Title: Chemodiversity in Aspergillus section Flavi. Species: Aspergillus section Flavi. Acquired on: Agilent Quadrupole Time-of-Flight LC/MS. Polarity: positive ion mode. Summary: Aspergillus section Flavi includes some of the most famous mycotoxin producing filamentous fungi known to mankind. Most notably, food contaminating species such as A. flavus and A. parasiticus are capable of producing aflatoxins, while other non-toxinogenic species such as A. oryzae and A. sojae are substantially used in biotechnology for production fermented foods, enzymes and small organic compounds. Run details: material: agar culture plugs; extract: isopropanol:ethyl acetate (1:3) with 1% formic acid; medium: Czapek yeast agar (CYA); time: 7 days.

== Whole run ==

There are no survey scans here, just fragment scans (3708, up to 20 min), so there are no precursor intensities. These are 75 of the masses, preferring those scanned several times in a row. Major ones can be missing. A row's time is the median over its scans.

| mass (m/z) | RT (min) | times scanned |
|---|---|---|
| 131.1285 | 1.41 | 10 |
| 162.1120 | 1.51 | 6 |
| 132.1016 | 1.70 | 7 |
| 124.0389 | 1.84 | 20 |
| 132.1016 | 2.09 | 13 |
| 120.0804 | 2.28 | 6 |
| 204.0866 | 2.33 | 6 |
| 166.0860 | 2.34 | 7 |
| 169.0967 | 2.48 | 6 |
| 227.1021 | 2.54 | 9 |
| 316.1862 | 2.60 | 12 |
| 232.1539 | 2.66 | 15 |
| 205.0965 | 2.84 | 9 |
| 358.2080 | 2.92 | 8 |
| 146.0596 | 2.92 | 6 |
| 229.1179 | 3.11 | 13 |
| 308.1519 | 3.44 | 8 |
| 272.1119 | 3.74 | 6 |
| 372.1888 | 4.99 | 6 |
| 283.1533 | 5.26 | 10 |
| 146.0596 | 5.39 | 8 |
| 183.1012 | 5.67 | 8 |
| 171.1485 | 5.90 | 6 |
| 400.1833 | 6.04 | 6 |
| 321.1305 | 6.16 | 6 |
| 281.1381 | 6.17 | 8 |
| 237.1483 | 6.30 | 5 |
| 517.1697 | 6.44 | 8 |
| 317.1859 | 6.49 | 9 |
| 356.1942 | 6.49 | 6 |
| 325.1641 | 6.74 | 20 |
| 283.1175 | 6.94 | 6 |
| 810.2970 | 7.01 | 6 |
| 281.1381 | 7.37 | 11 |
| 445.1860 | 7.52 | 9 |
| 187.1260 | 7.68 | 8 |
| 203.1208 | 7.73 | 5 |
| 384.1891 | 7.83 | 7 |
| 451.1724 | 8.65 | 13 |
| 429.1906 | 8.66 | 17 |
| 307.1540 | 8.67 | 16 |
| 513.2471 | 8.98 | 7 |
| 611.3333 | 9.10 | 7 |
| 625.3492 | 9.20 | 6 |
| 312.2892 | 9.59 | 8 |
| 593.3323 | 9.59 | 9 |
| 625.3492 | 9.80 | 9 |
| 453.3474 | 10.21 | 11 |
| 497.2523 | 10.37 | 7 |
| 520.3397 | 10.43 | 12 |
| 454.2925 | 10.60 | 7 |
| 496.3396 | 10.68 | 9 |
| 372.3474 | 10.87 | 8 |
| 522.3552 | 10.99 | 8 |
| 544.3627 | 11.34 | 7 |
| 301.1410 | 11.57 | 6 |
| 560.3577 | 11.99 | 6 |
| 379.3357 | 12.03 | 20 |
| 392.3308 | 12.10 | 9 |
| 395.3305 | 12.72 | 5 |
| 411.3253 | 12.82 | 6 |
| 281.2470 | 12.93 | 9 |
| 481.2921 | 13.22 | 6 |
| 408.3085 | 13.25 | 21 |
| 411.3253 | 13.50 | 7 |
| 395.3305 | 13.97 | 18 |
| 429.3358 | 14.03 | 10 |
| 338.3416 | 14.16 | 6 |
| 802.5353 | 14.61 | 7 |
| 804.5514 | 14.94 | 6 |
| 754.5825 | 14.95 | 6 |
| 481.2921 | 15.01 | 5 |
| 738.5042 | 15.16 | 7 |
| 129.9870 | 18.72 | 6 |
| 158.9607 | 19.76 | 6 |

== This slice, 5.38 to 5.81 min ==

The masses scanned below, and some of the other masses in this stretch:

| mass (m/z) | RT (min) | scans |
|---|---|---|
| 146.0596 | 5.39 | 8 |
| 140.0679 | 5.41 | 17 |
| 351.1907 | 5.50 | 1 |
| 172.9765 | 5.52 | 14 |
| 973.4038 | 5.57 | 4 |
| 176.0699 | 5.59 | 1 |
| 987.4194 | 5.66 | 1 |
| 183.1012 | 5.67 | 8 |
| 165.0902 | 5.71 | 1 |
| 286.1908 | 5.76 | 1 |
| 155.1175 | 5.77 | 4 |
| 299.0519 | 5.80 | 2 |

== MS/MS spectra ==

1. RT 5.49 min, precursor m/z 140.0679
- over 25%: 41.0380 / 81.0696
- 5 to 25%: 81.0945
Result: Best ion formula, uncertain: C5H11NNaO2+. A better scan would help confirm this.
Peak formulas, by exact mass: 41.0380 C3H5+
Structure candidates for C5H11NO2 [M+Na]+, most likely first: Amyl nitrite, CCCCCON=O: 0.13; propan-2-yl N-methylcarbamate, CNC(=O)OC(C)C: 0.03; not listed: 0.84

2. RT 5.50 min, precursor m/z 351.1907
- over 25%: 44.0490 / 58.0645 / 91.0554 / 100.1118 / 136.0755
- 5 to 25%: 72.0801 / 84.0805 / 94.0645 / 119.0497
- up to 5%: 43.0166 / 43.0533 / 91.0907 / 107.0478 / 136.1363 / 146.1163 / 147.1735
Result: Best ion formula, uncertain: C18H27N2O5+.
Peak formulas, by exact mass: 136.0755 C8H10NO+; 119.0497 C8H7O+; 100.1118 C6H14N+; 94.0645 C6H8N+; 84.0805 C5H10N+; 72.0801 C4H10N+; 58.0645 C3H8N+; 44.0490 C2H6N+

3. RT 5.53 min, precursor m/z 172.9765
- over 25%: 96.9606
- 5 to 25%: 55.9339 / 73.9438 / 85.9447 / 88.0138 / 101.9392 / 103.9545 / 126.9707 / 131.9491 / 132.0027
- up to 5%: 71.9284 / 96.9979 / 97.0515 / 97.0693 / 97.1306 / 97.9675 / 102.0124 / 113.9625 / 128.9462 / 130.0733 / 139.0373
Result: Likely inorganic or metal-containing ion.

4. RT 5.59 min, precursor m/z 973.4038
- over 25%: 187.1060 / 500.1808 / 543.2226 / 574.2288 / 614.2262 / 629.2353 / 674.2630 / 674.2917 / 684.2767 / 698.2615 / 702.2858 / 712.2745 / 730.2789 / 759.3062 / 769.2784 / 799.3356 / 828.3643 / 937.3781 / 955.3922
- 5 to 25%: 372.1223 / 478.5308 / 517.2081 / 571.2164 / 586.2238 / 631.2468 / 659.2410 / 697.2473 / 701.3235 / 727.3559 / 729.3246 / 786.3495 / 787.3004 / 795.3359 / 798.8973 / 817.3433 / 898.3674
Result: Ion C46H57N10O14+, likely [M+H]+ of C46H56N10O14; structure open. A better scan would help confirm this.
Peak formulas, by exact mass: 955.3922 C46H55N10O13+; 937.3781 C46H53N10O12+; 898.3674 C44H52N9O12+
Structure candidates for C46H56N10O14 [M+H]+, most likely first: CCC1(C)Oc2cccc3c2NC2Oc4c5cc6cc4C32CC(NC(=O)C(C)NC(=O)CNC(=O)C(NC(=O)C(NC(=O)C2CCC(=O)N2)CC(C)C5)C6O)C(=O)NCC(=O)NCC(=O)NC1C(=O)O (in silico): 0.06; CC1Cc2cc3cc4c2OC2Nc5c6cccc5C42CC(NC(=O)C(C)NC(=O)CNC(=O)C(NC(=O)C(NC(=O)C2CCC(=O)N2)C1)C3O)C(=O)NCC(=O)NCC(=O)NC(C(=O)O)C(C(C)C)O6: 0.06; not listed: 0.88

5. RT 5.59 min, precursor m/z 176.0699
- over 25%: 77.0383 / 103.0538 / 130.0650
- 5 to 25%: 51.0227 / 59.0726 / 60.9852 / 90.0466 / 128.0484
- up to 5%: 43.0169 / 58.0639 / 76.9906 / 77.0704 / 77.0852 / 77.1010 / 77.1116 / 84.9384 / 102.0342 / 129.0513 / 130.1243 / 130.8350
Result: Ion C10H10NO2+, likely [M+H]+ of C10H9NO2; structure open.
Peak formulas, by exact mass: 130.0650 C9H8N+; 128.0484 C9H6N+; 103.0538 C8H7+; 102.0342 C7H4N+; 77.0383 C6H5+; 51.0227 C4H3+

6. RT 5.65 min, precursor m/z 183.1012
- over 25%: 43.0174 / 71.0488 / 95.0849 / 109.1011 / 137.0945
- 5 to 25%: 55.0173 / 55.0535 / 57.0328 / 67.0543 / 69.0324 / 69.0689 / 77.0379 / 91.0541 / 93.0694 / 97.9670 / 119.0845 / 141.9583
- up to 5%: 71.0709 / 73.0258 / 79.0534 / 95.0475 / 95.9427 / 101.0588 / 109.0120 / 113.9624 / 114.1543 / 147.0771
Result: Ion C10H15O3+, likely [M+H]+ of C10H14O3; structure open.
Peak formulas, by exact mass: 119.0845 C9H11+; 109.1011 C8H13+; 95.0849 C7H11+; 93.0694 C7H9+; 91.0541 C7H7+; 77.0379 C6H5+; 71.0488 C4H7O+; 69.0689 C5H9+; 69.0324 C4H5O+; 67.0543 C5H7+; 57.0328 C3H5O+; 55.0535 C4H7+; 55.0173 C3H3O+; 43.0174 C2H3O+

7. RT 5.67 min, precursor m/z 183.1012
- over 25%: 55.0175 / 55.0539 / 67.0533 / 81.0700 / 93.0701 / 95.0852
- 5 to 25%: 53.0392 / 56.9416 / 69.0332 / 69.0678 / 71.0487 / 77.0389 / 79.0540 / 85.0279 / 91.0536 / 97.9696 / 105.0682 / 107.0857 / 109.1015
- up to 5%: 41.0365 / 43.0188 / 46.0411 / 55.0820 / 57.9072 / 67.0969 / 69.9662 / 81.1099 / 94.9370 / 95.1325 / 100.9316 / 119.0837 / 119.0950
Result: Ion C10H15O3+, likely [M+H]+ of C10H14O3; structure open.
Peak formulas, by exact mass: 109.1015 C8H13+; 107.0857 C8H11+; 95.0852 C7H11+; 93.0701 C7H9+; 91.0536 C7H7+; 85.0279 C4H5O2+; 81.0700 C6H9+; 79.0540 C6H7+; 77.0389 C6H5+; 71.0487 C4H7O+; 69.0332 C4H5O+; 67.0533 C5H7+; 55.0539 C4H7+; 55.0175 C3H3O+; 53.0392 C4H5+

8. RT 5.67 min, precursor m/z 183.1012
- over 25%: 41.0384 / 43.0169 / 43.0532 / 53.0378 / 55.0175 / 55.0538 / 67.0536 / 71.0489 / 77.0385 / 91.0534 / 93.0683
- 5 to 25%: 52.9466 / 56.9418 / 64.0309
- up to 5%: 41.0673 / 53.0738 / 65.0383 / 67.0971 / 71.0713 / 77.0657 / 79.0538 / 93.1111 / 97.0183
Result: Ion C10H15O3+, likely [M+H]+ of C10H14O3; structure open.
Peak formulas, by exact mass: 91.0534 C7H7+; 79.0538 C6H7+; 77.0385 C6H5+; 71.0489 C4H7O+; 67.0536 C5H7+; 65.0383 C5H5+; 64.0309 C5H4+•; 55.0538 C4H7+; 55.0175 C3H3O+; 53.0378 C4H5+; 43.0532 C3H7+; 43.0169 C2H3O+; 41.0384 C3H5+

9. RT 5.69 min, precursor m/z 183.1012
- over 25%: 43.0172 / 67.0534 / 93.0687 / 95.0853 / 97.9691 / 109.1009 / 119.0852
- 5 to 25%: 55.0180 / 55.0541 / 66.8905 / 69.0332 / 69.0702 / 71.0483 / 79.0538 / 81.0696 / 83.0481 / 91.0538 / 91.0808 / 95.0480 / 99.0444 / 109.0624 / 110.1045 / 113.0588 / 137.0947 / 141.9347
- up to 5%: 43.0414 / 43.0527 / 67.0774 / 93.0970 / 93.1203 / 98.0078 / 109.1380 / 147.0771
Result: Ion C10H15O3+, likely [M+H]+ of C10H14O3; structure open.
Peak formulas, by exact mass: 119.0852 C9H11+; 113.0588 C6H9O2+; 109.1009 C8H13+; 99.0444 C5H7O2+; 95.0853 C7H11+; 95.0480 C6H7O+; 93.0687 C7H9+; 91.0538 C7H7+; 83.0481 C5H7O+; 81.0696 C6H9+; 79.0538 C6H7+; 71.0483 C4H7O+; 69.0702 C5H9+; 69.0332 C4H5O+; 67.0534 C5H7+; 55.0541 C4H7+; 55.0180 C3H3O+; 43.0172 C2H3O+

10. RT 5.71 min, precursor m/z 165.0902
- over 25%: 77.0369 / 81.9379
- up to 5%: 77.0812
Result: Best ion formula, uncertain: C10H13O2+. Much of the strong signal is not assigned to this ion.

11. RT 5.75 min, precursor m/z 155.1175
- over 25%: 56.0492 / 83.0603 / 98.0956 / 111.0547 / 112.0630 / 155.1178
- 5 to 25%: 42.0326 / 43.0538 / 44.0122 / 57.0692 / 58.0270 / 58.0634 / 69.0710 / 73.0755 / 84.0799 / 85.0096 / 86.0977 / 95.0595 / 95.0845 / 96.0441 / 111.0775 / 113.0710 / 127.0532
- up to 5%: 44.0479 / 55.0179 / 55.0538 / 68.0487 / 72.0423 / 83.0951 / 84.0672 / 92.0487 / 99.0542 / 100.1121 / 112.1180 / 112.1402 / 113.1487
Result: Ion C8H15N2O+, likely [M+H]+ of C8H14N2O; structure open.
Peak formulas, by exact mass: 155.1178 C8H15N2O+ (precursor); 113.0710 C5H9N2O+; 111.0547 C5H7N2O+; 98.0956 C6H12N+; 96.0441 C5H6NO+; 95.0845 C7H11+; 95.0595 C5H7N2+; 92.0487 C6H6N+; 84.0799 C5H10N+; 83.0603 C4H7N2+; 73.0755 C3H9N2+; 57.0692 C4H9+; 56.0492 C3H6N+; 44.0122 CH2NO+; 43.0538 C3H7+
Structure candidates for C8H14N2O [M+H]+, most likely first: 3-methyl-4-(2-methylpropyl)-1H-imidazol-2-one, CC(C)Cc1c[nH]c(=O)n1C: 0.15; 1-methyl-2-(2-methylpropyl)imidazol-4-ol, CC(C)Cc1nc(O)cn1C: 0.08; CCCCc1c[nH]c(=O)n1C (in silico): 0.03; not listed: 0.74

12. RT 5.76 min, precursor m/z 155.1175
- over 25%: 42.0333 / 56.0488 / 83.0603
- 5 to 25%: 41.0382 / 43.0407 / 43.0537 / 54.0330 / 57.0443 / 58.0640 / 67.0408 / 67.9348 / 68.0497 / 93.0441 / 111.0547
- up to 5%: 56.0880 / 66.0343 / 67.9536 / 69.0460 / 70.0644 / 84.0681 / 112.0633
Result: Ion C8H15N2O+, likely [M+H]+ of C8H14N2O; structure open.
Peak formulas, by exact mass: 111.0547 C5H7N2O+; 93.0441 C5H5N2+; 83.0603 C4H7N2+; 68.0497 C4H6N+; 58.0640 C3H8N+; 57.0443 C2H5N2+; 56.0488 C3H6N+; 54.0330 C3H4N+; 43.0537 C3H7+; 42.0333 C2H4N+; 41.0382 C3H5+

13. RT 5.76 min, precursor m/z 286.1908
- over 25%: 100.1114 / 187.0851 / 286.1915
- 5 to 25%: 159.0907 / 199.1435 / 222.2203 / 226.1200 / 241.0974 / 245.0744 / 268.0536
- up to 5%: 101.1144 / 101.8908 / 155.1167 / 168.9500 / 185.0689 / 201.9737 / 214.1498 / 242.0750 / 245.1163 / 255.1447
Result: Best ion formula, uncertain: C17H24N3O+.
Peak formulas, by exact mass: 286.1915 C17H24N3O+ (precursor); 187.0851 C11H11N2O+; 159.0907 C10H11N2+; 100.1114 C6H14N+

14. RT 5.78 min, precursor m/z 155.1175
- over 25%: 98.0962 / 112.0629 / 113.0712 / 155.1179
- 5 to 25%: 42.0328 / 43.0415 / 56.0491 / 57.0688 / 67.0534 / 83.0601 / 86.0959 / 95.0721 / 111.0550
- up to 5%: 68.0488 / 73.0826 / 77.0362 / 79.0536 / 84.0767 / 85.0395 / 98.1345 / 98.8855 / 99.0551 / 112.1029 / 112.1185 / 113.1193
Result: Ion C8H15N2O+, likely [M+H]+ of C8H14N2O; structure open.
Peak formulas, by exact mass: 155.1179 C8H15N2O+ (precursor); 113.0712 C5H9N2O+; 111.0550 C5H7N2O+; 99.0551 C4H7N2O+; 98.0962 C6H12N+; 86.0959 C5H12N+; 83.0601 C4H7N2+; 68.0488 C4H6N+; 67.0534 C5H7+; 57.0688 C4H9+; 56.0491 C3H6N+; 42.0328 C2H4N+
Structure candidates for C8H14N2O [M+H]+, most likely first: 3-methyl-4-(2-methylpropyl)-1H-imidazol-2-one, CC(C)Cc1c[nH]c(=O)n1C: 0.15; 1-methyl-2-(2-methylpropyl)imidazol-4-ol, CC(C)Cc1nc(O)cn1C: 0.08; CCCCc1c[nH]c(=O)n1C (in silico): 0.03; not listed: 0.74

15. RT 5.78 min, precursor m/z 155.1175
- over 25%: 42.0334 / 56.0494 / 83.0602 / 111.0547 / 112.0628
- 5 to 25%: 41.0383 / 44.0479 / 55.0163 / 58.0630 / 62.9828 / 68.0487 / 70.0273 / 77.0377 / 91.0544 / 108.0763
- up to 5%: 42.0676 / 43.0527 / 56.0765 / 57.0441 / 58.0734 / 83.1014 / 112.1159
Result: Ion C8H15N2O+, likely [M+H]+ of C8H14N2O; structure open.
Peak formulas, by exact mass: 111.0547 C5H7N2O+; 91.0544 C7H7+; 83.0602 C4H7N2+; 77.0377 C6H5+; 68.0487 C4H6N+; 57.0441 C2H5N2+; 56.0494 C3H6N+; 42.0334 C2H4N+; 41.0383 C3H5+

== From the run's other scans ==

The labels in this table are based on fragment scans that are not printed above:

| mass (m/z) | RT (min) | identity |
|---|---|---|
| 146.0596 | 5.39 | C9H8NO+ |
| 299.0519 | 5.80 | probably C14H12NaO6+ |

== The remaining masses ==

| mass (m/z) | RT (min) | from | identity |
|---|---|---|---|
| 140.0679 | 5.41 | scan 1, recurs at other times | tentatively C5H11NNaO2+ (perhaps background, or a peak's tail) |
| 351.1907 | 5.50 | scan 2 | tentatively C18H27N2O5+ |
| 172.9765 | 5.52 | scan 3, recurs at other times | probably an inorganic or metal-containing ion (perhaps background, or a peak's tail) |
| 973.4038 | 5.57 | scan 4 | probably C46H56N10O14 [M+H]+ |
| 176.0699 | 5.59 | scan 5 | probably C10H9NO2 [M+H]+ |
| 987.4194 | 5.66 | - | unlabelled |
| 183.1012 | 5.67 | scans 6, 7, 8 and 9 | probably C10H14O3 [M+H]+ |
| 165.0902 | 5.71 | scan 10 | tentatively C10H13O2+ (the spectrum may be mixed) |
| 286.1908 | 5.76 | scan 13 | tentatively C17H24N3O+ |
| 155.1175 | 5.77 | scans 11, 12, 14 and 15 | probably C8H14N2O [M+H]+ |